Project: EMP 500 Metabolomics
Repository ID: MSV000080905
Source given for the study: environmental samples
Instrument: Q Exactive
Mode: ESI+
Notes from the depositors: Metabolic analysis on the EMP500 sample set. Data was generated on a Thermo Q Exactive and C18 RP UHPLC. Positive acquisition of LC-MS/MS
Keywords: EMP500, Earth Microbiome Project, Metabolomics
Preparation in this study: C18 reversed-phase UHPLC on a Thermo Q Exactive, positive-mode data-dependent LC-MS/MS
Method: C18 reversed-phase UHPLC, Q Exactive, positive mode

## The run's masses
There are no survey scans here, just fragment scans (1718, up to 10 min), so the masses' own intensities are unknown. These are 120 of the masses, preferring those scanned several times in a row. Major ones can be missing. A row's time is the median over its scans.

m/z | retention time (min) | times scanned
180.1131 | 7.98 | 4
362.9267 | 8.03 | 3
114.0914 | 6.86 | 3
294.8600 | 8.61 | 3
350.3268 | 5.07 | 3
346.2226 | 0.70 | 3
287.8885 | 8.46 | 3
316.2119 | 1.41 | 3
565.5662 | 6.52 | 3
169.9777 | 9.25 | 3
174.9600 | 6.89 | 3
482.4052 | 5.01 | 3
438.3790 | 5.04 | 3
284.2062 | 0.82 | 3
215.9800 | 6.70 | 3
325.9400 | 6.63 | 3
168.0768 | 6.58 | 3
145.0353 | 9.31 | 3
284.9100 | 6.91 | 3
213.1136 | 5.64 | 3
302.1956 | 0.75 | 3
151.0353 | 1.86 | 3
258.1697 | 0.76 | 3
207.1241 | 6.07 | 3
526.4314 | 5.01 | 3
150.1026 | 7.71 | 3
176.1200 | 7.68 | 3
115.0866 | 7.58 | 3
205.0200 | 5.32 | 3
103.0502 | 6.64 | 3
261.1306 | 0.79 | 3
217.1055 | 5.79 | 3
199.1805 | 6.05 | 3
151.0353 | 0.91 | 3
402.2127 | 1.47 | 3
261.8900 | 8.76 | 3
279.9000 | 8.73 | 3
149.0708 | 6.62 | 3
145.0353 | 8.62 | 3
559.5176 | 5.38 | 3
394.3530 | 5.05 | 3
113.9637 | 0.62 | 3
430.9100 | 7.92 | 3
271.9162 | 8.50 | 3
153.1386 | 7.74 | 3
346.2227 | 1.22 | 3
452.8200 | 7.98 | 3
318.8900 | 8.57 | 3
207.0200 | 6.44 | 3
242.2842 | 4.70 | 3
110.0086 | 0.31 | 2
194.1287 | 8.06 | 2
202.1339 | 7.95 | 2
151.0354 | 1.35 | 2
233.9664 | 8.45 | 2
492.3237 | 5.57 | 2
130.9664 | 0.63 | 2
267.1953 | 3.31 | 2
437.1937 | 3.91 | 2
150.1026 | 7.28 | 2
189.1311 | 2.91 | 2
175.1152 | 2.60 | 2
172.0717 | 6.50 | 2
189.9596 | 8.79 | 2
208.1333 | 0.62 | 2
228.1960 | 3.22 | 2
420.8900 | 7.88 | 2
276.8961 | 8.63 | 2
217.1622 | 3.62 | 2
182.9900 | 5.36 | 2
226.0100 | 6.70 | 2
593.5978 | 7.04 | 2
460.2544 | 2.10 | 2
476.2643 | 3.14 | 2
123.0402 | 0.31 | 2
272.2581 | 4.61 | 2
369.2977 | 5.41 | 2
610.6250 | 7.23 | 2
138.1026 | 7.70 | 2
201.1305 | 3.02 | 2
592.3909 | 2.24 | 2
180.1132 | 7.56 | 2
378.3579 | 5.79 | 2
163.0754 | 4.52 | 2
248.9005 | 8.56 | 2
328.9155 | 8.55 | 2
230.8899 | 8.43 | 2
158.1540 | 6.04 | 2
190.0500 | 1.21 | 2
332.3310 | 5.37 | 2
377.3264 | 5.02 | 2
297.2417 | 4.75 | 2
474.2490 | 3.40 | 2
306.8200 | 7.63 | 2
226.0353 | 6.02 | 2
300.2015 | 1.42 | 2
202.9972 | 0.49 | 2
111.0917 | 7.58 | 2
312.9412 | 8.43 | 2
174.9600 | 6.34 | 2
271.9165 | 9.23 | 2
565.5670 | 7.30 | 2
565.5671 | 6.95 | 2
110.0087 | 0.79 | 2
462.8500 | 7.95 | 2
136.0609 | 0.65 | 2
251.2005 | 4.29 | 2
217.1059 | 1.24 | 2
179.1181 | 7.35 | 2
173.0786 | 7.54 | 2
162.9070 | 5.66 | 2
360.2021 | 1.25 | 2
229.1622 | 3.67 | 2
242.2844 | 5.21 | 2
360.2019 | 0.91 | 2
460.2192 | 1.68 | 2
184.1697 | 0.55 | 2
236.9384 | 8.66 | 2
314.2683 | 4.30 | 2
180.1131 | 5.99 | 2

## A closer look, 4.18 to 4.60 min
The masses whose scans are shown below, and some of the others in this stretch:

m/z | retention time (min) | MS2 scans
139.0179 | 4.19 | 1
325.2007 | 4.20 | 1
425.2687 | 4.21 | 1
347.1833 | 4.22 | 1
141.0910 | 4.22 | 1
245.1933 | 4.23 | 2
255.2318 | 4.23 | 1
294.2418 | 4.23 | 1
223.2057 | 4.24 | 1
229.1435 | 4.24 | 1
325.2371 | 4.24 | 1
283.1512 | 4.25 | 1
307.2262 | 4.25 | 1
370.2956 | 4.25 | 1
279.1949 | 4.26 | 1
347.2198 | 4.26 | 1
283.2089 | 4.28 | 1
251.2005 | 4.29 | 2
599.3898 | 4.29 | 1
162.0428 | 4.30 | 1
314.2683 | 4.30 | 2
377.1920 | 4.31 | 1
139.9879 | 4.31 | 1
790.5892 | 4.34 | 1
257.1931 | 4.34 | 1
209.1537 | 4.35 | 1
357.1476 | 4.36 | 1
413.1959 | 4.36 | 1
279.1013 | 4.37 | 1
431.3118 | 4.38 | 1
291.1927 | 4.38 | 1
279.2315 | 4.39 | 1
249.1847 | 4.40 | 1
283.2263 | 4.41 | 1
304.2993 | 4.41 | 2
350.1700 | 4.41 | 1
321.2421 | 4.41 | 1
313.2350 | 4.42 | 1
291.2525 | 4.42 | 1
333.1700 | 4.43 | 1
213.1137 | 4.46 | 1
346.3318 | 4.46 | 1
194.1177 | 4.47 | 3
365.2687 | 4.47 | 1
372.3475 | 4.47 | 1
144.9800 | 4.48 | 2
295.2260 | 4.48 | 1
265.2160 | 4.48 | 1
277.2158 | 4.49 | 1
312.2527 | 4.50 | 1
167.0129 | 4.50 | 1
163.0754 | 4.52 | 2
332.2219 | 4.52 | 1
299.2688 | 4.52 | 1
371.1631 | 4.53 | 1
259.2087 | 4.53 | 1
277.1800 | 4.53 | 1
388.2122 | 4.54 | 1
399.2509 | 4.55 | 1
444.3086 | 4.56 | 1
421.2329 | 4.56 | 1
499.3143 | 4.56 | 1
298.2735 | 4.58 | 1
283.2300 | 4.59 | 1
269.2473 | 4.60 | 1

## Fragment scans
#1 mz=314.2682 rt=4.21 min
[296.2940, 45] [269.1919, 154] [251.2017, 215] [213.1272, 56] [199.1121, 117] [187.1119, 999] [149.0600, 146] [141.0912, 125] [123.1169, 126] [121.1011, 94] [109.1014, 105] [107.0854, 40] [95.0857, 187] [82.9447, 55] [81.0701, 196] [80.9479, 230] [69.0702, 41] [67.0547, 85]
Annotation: Tentative composition C18H36NO3+. Much of the strong signal is not assigned to this ion.

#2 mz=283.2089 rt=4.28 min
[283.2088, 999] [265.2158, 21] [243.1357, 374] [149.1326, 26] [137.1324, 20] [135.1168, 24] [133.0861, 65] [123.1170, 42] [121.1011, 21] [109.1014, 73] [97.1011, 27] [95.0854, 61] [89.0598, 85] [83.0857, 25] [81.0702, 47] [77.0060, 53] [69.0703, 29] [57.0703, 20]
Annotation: Fragments with one fitting formula: 149.1326 C11H17+, 137.1324 C10H17+, 135.1168 C10H15+, 123.1170 C9H15+, 121.1011 C9H13+, 109.1014 C8H13+, 97.1011 C7H13+, 95.0854 C7H11+, 83.0857 C6H11+, 81.0702 C6H9+, 69.0703 C5H9+, 57.0703 C4H9+.

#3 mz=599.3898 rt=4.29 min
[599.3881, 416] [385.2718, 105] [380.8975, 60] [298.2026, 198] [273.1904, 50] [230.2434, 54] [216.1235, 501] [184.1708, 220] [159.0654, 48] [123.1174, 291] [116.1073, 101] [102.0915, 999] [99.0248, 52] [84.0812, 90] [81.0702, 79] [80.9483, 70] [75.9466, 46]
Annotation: Fragments with one fitting formula: 123.1174 C9H15+, 116.1073 C6H14NO+, 84.0812 C5H10N+, 81.0702 C6H9+. Candidate ion formulas, none certain: C31H55N2O9+ 0.15.

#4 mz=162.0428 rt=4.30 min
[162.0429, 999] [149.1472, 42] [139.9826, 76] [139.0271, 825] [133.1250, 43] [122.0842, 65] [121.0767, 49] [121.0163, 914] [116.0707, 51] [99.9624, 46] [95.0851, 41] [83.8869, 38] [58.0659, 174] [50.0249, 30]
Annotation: Probably not a sample metabolite as such: calcium adduct ion, CaC2H10N4O2+.

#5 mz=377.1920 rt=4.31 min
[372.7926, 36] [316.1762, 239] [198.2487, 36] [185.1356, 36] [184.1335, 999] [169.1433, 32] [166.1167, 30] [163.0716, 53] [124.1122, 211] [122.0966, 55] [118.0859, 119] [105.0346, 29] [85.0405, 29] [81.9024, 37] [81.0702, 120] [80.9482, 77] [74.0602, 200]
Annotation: Fragments with one fitting formula: 124.1122 C8H14N+, 122.0966 C8H12N+, 118.0859 C5H12NO2+, 81.0702 C6H9+, 74.0602 C3H8NO+. Candidate ion formulas, none certain: C16H29N2O8+ 0.47.

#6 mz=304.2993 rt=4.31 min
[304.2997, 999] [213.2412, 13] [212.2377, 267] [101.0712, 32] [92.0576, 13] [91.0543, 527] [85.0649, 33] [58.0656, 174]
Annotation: Tentatively Benzododecinium, CCCCCCCCCCCC[N+](C)(C)Cc1ccccc1 or a related isomer (C21H38N, [M]+). Class: Benzene and substituted derivatives.
Assigned peaks:
  m/z 58.0656 C3H8N+
  m/z 91.0543 C7H7+
  m/z 212.2377 C14H30N+ (C7H8 lost)
  m/z 304.2997 C21H38N+ precursor

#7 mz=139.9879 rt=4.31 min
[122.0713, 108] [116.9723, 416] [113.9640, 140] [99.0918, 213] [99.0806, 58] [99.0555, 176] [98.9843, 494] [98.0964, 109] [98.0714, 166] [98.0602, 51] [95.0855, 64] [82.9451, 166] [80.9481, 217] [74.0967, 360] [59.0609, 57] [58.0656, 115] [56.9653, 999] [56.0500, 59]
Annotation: Reads as inorganic or metal-containing ion. A better scan would help confirm this.

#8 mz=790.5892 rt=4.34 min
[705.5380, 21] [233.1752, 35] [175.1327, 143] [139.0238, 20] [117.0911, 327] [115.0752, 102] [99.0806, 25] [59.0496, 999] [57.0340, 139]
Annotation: [M+NH4]+ of C39H80O14, probably CC(O)COC(C)COC(C)COC(C)COC(C)COC(C)COC(C)COC(C)COC(C)COC(C)COC(C)COC(C)COC(C)CO.
Assigned peaks:
  m/z 57.0340 C3H5O+
  m/z 59.0496 C3H7O+
  m/z 115.0752 C6H11O2+
  m/z 117.0911 C6H13O2+
  m/z 175.1327 C9H19O3+
Possible structures for C39H80O14 [M+NH4]+ (probability):
  CC(O)COC(C)COC(C)COC(C)COC(C)COC(C)COC(C)COC(C)COC(C)COC(C)COC(C)COC(C)COC(C)CO 0.77
  other 0.23

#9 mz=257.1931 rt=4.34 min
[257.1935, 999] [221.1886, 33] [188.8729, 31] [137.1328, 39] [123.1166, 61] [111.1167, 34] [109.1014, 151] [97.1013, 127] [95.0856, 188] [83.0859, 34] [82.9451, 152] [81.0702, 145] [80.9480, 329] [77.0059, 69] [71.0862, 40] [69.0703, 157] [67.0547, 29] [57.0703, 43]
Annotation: Fragments with one fitting formula: 137.1328 C10H17+, 123.1166 C9H15+, 111.1167 C8H15+, 109.1014 C8H13+, 97.1013 C7H13+, 95.0856 C7H11+, 83.0859 C6H11+, 81.0702 C6H9+, 71.0862 C5H11+, 69.0703 C5H9+, 67.0547 C5H7+, 57.0703 C4H9+.

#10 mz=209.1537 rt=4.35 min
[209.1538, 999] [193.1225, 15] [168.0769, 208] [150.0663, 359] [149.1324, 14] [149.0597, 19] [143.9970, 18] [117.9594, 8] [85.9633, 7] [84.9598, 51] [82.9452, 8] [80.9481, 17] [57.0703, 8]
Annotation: Tentative composition C13H21O2+. A better scan would help confirm this.

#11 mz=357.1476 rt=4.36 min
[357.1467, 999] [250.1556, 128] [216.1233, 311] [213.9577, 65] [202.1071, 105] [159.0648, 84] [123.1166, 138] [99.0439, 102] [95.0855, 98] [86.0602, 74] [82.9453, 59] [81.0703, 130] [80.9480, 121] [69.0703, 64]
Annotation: Fragments with one fitting formula: 123.1166 C9H15+, 95.0855 C7H11+, 86.0602 C4H8NO+, 81.0703 C6H9+, 69.0703 C5H9+. Candidate ion formulas, none certain: C16H25N2O5S+ 0.22.

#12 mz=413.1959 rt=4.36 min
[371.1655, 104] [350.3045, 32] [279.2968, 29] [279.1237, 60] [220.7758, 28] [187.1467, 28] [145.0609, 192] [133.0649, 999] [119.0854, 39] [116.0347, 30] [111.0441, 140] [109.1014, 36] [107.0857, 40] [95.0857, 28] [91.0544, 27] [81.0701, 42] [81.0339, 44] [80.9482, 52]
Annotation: Tentative composition C24H29O6+.
Assigned peaks:
  m/z 81.0339 C5H5O+
  m/z 81.0701 C6H9+
  m/z 111.0441 C6H7O2+
  m/z 133.0649 C9H9O+
  m/z 279.1237 C15H19O5+

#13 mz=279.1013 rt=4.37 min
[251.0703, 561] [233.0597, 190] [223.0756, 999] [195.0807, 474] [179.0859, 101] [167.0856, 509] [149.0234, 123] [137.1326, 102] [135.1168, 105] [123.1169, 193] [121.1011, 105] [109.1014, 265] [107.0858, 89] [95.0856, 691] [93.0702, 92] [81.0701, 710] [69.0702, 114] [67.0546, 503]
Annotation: C18H15O3+; most likely C18H14O3 as [M+H]+. No structure assigned.
Assigned peaks:
  m/z 67.0546 C5H7+
  m/z 81.0701 C6H9+
  m/z 93.0702 C7H9+
  m/z 149.0234 C8H5O3+
  m/z 167.0856 C13H11+
  m/z 179.0859 C14H11+
  m/z 195.0807 C14H11O+ (C4H4O2 lost)
  m/z 223.0756 C15H11O2+ (C3H4O lost)
  m/z 233.0597 C16H9O2+ (C2H6O lost)
  m/z 251.0703 C16H11O3+ (C2H4 lost)
Possible structures for C18H14O3 [M+H]+ (probability):
  2-ethoxy-3-phenylnaphthalene-1,4-dione, CCOC1=C(c2ccccc2)C(=O)c2ccccc2C1=O 0.35
  2-ethoxy-6-phenylnaphthalene-1,4-dione, CCOC1=CC(=O)c2cc(-c3ccccc3)ccc2C1=O 0.05
  other 0.60

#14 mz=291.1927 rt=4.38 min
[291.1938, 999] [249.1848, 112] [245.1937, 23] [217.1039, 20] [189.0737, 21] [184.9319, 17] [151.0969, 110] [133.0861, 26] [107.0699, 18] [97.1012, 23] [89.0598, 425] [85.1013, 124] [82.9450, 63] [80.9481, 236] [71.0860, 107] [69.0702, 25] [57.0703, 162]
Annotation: Fragments with one fitting formula: 97.1012 C7H13+, 89.0598 C4H9O2+, 85.1013 C6H13+, 71.0860 C5H11+, 69.0702 C5H9+, 57.0703 C4H9+. Commonly read as 89.0598 (polyethylene glycol unit), though other structures fit.

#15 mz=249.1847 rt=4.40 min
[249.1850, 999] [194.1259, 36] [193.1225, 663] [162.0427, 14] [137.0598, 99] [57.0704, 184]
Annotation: [M+H]+ of C16H24O2, probably 3',5'-Bis(tert-butyl)-4'-hydroxyacetophenone, CC(=O)c1cc(C(C)(C)C)c(O)c(C(C)(C)C)c1.
Assigned peaks:
  m/z 57.0704 C4H9+
  m/z 137.0598 C8H9O2+
  m/z 193.1225 C12H17O2+ (C4H8 lost)
  m/z 249.1850 C16H25O2+ precursor
Possible structures for C16H24O2 [M+H]+ (probability):
  3',5'-Bis(tert-butyl)-4'-hydroxyacetophenone, CC(=O)c1cc(C(C)(C)C)c(O)c(C(C)(C)C)c1 0.76
  1-(3,5-ditert-butyl-2-hydroxyphenyl)ethanone, CC(=O)c1cc(C(C)(C)C)cc(C(C)(C)C)c1O 0.03
  7-tert-butyl-2,2,8-trimethyl-3,4-dihydrochromen-6-ol, Cc1c2c(cc(O)c1C(C)(C)C)CCC(C)(C)O2 0.03
  other 0.18

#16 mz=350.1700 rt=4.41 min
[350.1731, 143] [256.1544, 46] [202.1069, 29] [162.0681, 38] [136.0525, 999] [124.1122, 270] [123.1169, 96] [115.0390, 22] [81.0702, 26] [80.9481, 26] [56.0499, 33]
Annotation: Fragments with one fitting formula: 124.1122 C8H14N+, 123.1169 C9H15+. Candidate ion formulas, none certain: C17H24N3O5+ 0.16.

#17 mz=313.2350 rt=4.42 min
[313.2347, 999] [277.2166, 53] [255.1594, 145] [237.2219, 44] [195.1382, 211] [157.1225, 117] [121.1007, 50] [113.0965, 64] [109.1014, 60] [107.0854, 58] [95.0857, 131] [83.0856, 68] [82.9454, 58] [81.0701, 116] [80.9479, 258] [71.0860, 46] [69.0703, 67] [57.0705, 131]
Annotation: Ion formula C16H34NaO4+; adduct and structure open. Class: Organooxygen compounds. Another ion of the same compound would help confirm this.
Assigned peaks:
  m/z 57.0705 C4H9+
  m/z 69.0703 C5H9+
  m/z 71.0860 C5H11+
  m/z 81.0701 C6H9+
  m/z 83.0856 C6H11+
  m/z 95.0857 C7H11+
  m/z 107.0854 C8H11+
  m/z 109.1014 C8H13+
  m/z 113.0965 C7H13O+
  m/z 121.1007 C9H13+
  m/z 157.1225 C9H17O2+
  m/z 237.2219 C16H29O+
  m/z 313.2347 C16H34NaO4+ precursor

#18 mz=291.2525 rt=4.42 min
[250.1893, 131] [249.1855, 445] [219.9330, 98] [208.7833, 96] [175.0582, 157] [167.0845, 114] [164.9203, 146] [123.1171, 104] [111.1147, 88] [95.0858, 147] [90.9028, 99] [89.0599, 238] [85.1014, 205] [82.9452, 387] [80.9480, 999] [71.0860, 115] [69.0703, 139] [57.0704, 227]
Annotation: C16H35O4+; most likely C16H34O4 as [M+H]+. No structure assigned.

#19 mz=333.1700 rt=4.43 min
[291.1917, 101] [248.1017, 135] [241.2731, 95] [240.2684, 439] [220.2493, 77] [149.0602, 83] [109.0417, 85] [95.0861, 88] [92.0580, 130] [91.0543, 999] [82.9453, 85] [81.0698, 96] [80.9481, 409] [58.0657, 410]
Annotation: Tentative composition C19H25O5+. A better scan would help confirm this.

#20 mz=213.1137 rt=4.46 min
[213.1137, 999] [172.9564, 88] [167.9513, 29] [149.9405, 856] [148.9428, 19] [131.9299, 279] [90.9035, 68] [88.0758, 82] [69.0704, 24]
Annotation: Reads as inorganic or metal-containing ion.

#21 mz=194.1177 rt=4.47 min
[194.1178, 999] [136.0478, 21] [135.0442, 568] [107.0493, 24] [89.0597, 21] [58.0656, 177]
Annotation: C11H16NO2+; most likely C11H16NO2 as [M]+. No structure assigned.
Assigned peaks:
  m/z 58.0656 C3H8N+
  m/z 107.0493 C7H7O+ (C4H9NO lost)
  m/z 135.0442 C8H7O2+ (C3H9N lost)
  m/z 194.1178 C11H16NO2+ precursor
Possible structures for C11H16NO2 [M]+ (probability):
  (4-carboxyphenyl)methyl-trimethylazanium, C[N+](C)(C)Cc1ccc(C(=O)O)cc1 0.57
  (3-carboxyphenyl)methyl-trimethylazanium, C[N+](C)(C)Cc1cccc(C(=O)O)c1 0.06
  other 0.37

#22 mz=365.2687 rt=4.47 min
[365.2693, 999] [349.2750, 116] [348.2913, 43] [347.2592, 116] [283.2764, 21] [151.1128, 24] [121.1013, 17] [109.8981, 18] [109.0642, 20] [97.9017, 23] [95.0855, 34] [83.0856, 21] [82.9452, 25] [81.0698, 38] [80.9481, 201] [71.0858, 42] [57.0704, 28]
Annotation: Tentative composition C22H37O4+.

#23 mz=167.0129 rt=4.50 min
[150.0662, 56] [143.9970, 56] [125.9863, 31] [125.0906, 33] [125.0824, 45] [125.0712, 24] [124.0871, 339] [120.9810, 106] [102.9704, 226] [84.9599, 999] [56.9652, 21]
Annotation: Probably not a sample metabolite as such: calcium adduct ion, CaC5H7N2O2+.

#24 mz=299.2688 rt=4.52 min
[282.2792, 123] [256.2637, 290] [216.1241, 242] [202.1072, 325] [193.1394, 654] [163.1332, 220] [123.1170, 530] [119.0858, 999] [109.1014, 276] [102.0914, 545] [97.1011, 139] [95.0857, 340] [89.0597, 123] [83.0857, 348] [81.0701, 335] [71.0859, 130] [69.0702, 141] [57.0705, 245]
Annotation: Neutral losses: HNCO to 256.2637. Fragments with one fitting formula: 123.1170 C9H15+, 109.1014 C8H13+, 97.1011 C7H13+, 95.0857 C7H11+, 89.0597 C4H9O2+, 83.0857 C6H11+, 81.0701 C6H9+, 71.0859 C5H11+, 69.0702 C5H9+, 57.0705 C4H9+.

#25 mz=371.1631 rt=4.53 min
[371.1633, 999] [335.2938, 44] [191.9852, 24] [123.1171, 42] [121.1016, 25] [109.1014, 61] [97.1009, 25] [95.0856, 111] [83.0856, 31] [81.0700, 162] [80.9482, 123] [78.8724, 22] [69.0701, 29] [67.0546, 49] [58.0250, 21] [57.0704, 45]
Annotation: Fragments with one fitting formula: 123.1171 C9H15+, 121.1016 C9H13+, 109.1014 C8H13+, 97.1009 C7H13+, 95.0856 C7H11+, 83.0856 C6H11+, 81.0700 C6H9+, 69.0701 C5H9+, 67.0546 C5H7+, 57.0704 C4H9+.

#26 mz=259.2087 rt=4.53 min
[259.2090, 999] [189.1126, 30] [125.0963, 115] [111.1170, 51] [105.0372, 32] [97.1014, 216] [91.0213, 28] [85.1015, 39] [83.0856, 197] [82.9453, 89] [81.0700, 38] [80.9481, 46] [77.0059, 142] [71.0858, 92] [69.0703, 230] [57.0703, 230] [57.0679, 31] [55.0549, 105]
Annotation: Candidate ion formulas, none certain: C15H31OS+ 0.89. If right, neutral C15H30OS, [M+H]+. Assuming C15H31OS+: fragments: 125.0963 C8H13O+, 111.1170 C8H15+, 105.0372 C4H9OS+, 97.1014 C7H13+, 91.0213 C3H7OS+, 85.1015 C6H13+, 83.0856 C6H11+, 81.0700 C6H9+, 77.0059 C2H5OS+, 71.0858 C5H11+, 69.0703 C5H9+, 57.0703 C4H9+, 55.0549 C4H7+.

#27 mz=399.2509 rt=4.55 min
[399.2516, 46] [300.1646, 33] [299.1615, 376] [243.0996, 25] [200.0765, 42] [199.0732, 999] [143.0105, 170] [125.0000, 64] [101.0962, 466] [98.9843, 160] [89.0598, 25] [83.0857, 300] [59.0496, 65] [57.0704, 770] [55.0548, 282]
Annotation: [M+H]+ of C18H39O7P: Tri(butoxyethyl)phosphate, CCCCOCCOP(=O)(OCCOCCCC)OCCOCCCC. Class: Organic phosphoric acids and derivatives.
Assigned peaks:
  m/z 55.0548 C4H7+
  m/z 57.0704 C4H9+
  m/z 59.0496 C3H7O+
  m/z 83.0857 C6H11+
  m/z 98.9843 H4O4P+
  m/z 101.0962 C6H13O+
  m/z 125.0000 C2H6O4P+
  m/z 143.0105 C2H8O5P+
  m/z 199.0732 C6H16O5P+
  m/z 299.1615 C12H28O6P+
  m/z 399.2516 C18H40O7P+ precursor
Possible structures for C18H39O7P [M+H]+ (probability):
  Tri(butoxyethyl)phosphate, CCCCOCCOP(=O)(OCCOCCCC)OCCOCCCC 0.97
  other 0.03

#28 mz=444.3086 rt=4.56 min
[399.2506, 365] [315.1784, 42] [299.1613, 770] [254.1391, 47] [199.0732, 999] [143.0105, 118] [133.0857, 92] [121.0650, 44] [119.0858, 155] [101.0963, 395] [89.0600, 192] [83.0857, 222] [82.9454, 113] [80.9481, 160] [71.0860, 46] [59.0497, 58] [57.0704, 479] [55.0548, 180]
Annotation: C20H47NO7P+; most likely C20H43O7P as [M+NH4]+. No structure assigned.
Assigned peaks:
  m/z 55.0548 C4H7+
  m/z 57.0704 C4H9+
  m/z 59.0497 C3H7O+
  m/z 71.0860 C5H11+
  m/z 83.0857 C6H11+
  m/z 89.0600 C4H9O2+
  m/z 101.0963 C6H13O+
  m/z 119.0858 C9H11+
  m/z 121.0650 C8H9O+
  m/z 133.0857 C6H13O3+
  m/z 143.0105 C2H8O5P+
  m/z 199.0732 C6H16O5P+
  m/z 299.1613 C12H28O6P+
  m/z 399.2506 C18H40O7P+ (C2H7N lost)

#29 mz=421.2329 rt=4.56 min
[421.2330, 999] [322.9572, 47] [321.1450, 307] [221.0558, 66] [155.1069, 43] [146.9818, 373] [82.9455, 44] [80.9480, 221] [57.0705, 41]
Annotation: Comes out with scan 27, and together they fit one molecule, C18H39O7P, as [M+H]+ there and [M+Na]+ here. [M+Na]+ of C18H39O7P, probably Tri(butoxyethyl)phosphate, CCCCOCCOP(=O)(OCCOCCCC)OCCOCCCC.
Assigned peaks:
  m/z 57.0705 C4H9+
  m/z 146.9818 C2H5NaO4P+
  m/z 155.1069 C9H15O2+
  m/z 221.0558 C6H15NaO5P+
  m/z 321.1450 C12H27NaO6P+
  m/z 421.2330 C18H39NaO7P+ precursor
Possible structures for C18H39O7P [M+Na]+ (probability):
  Tri(butoxyethyl)phosphate, CCCCOCCOP(=O)(OCCOCCCC)OCCOCCCC 0.72
  tris[2-(2-methylpropoxy)ethyl] phosphate, CC(C)COCCOP(=O)(OCCOCC(C)C)OCCOCC(C)C 0.10
  tris[2-[(2-methylpropan-2-yl)oxy]ethyl] phosphate, CC(C)(C)OCCOP(=O)(OCCOC(C)(C)C)OCCOC(C)(C)C 0.03
  other 0.15

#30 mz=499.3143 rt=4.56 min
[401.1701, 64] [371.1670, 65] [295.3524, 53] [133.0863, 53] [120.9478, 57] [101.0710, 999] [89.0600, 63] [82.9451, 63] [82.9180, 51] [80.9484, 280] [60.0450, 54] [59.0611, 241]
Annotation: Fragments with one fitting formula: 133.0863 C6H13O3+, 101.0710 C4H9N2O+, 89.0600 C4H9O2+, 60.0450 C2H6NO+, 59.0611 C2H7N2+.

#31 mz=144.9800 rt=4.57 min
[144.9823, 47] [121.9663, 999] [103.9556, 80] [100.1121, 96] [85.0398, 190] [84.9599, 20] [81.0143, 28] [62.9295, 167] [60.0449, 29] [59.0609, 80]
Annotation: No confident match or formula.

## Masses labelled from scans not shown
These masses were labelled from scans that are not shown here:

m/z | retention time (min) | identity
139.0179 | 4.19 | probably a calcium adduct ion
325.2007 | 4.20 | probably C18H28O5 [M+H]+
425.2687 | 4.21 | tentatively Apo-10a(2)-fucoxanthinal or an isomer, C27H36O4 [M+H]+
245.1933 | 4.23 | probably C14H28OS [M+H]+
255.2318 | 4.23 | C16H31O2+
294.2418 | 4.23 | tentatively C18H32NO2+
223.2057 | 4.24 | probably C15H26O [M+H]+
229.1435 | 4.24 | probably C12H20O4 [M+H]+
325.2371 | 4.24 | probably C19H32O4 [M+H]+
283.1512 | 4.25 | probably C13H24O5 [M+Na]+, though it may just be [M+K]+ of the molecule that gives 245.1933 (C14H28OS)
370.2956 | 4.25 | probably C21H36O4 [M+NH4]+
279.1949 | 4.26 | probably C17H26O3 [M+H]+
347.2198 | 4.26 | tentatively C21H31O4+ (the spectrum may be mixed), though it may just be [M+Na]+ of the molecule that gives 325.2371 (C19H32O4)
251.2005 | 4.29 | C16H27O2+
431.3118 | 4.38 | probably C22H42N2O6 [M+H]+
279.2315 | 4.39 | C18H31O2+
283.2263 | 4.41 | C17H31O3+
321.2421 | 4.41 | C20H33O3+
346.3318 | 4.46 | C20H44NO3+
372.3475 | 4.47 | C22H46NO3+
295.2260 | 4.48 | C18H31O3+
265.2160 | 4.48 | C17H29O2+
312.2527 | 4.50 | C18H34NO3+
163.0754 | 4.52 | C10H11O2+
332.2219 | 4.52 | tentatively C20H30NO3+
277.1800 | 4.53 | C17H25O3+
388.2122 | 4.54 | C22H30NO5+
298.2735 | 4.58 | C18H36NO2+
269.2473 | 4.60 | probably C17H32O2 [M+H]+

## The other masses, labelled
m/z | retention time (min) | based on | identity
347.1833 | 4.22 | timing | probably [M+Na]+ of the molecule that gives 325.2007 (C18H28O5)
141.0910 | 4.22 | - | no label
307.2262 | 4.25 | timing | probably [M+H-H2O]+ of the molecule that gives 325.2371 (C19H32O4)
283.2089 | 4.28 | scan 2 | no label
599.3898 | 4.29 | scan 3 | no label
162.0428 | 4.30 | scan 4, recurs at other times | probably a calcium adduct ion (perhaps background, or a peak's tail)
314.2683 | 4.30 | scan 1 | tentatively C18H36NO3+ (the spectrum may be mixed)
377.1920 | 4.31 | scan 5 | no label
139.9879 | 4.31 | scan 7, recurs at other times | probably an inorganic or metal-containing ion (perhaps background, or a peak's tail)
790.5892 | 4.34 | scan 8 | likely CC(O)COC(C)COC(C)COC(C)COC(C)COC(C)COC(C)COC(C)COC(C)COC(C)COC(C)COC(C)COC(C)CO, C39H80O14 [M+NH4]+, usually a lab contaminant
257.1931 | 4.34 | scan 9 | no label
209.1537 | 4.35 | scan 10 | tentatively C13H21O2+
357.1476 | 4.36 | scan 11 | no label
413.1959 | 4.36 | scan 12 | tentatively C24H29O6+
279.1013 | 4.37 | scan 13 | probably C18H14O3 [M+H]+
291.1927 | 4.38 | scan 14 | no label
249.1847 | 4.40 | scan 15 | likely 3',5'-Bis(tert-butyl)-4'-hydroxyacetophenone, C16H24O2 [M+H]+, usually a lab contaminant
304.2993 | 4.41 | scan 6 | tentatively Benzododecinium or an isomer, C21H38N [M]+, usually a lab contaminant
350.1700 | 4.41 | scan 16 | no label
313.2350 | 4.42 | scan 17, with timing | probably [M+Na]+ of the molecule that gives 291.2525 (C16H34O4)
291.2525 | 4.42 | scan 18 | probably C16H34O4 [M+H]+
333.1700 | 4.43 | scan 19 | tentatively C19H25O5+
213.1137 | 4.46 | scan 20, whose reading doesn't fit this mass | no label
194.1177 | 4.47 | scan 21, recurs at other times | probably C11H16NO2 [M]+ (perhaps background, or a peak's tail)
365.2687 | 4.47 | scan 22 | tentatively C22H37O4+
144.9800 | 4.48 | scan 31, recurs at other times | no label (perhaps background, or a peak's tail)
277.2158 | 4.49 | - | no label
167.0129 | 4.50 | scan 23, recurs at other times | probably a calcium adduct ion (perhaps background, or a peak's tail)
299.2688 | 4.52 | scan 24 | no label
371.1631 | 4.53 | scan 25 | no label
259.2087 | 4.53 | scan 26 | no label
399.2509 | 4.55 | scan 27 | Tri(butoxyethyl)phosphate, C18H39O7P [M+H]+, usually a lab contaminant
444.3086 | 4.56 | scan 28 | probably C20H43O7P [M+NH4]+
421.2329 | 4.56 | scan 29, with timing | probably [M+Na]+ of the molecule that gives 399.2509 (Tri(butoxyethyl)phosphate), usually a lab contaminant
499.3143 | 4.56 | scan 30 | no label
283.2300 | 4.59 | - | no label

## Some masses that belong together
- At 4.20 min, 2 masses probably come from one molecule, C18H28O5: 325.2007 [M+H]+ and 347.1833 [M+Na]+.
- At 4.24 min, 2 masses probably come from one molecule, C19H32O4: 325.2371 [M+H]+ and 307.2262 [M+H-H2O]+.
- At 4.42 min, 2 masses probably come from one molecule, C16H34O4: 291.2525 [M+H]+ and 313.2350 [M+Na]+.
- At 4.55 min, 2 masses probably come from one molecule, Tri(butoxyethyl)phosphate (C18H39O7P), usually a lab contaminant: 399.2509 [M+H]+ and 421.2329 [M+Na]+.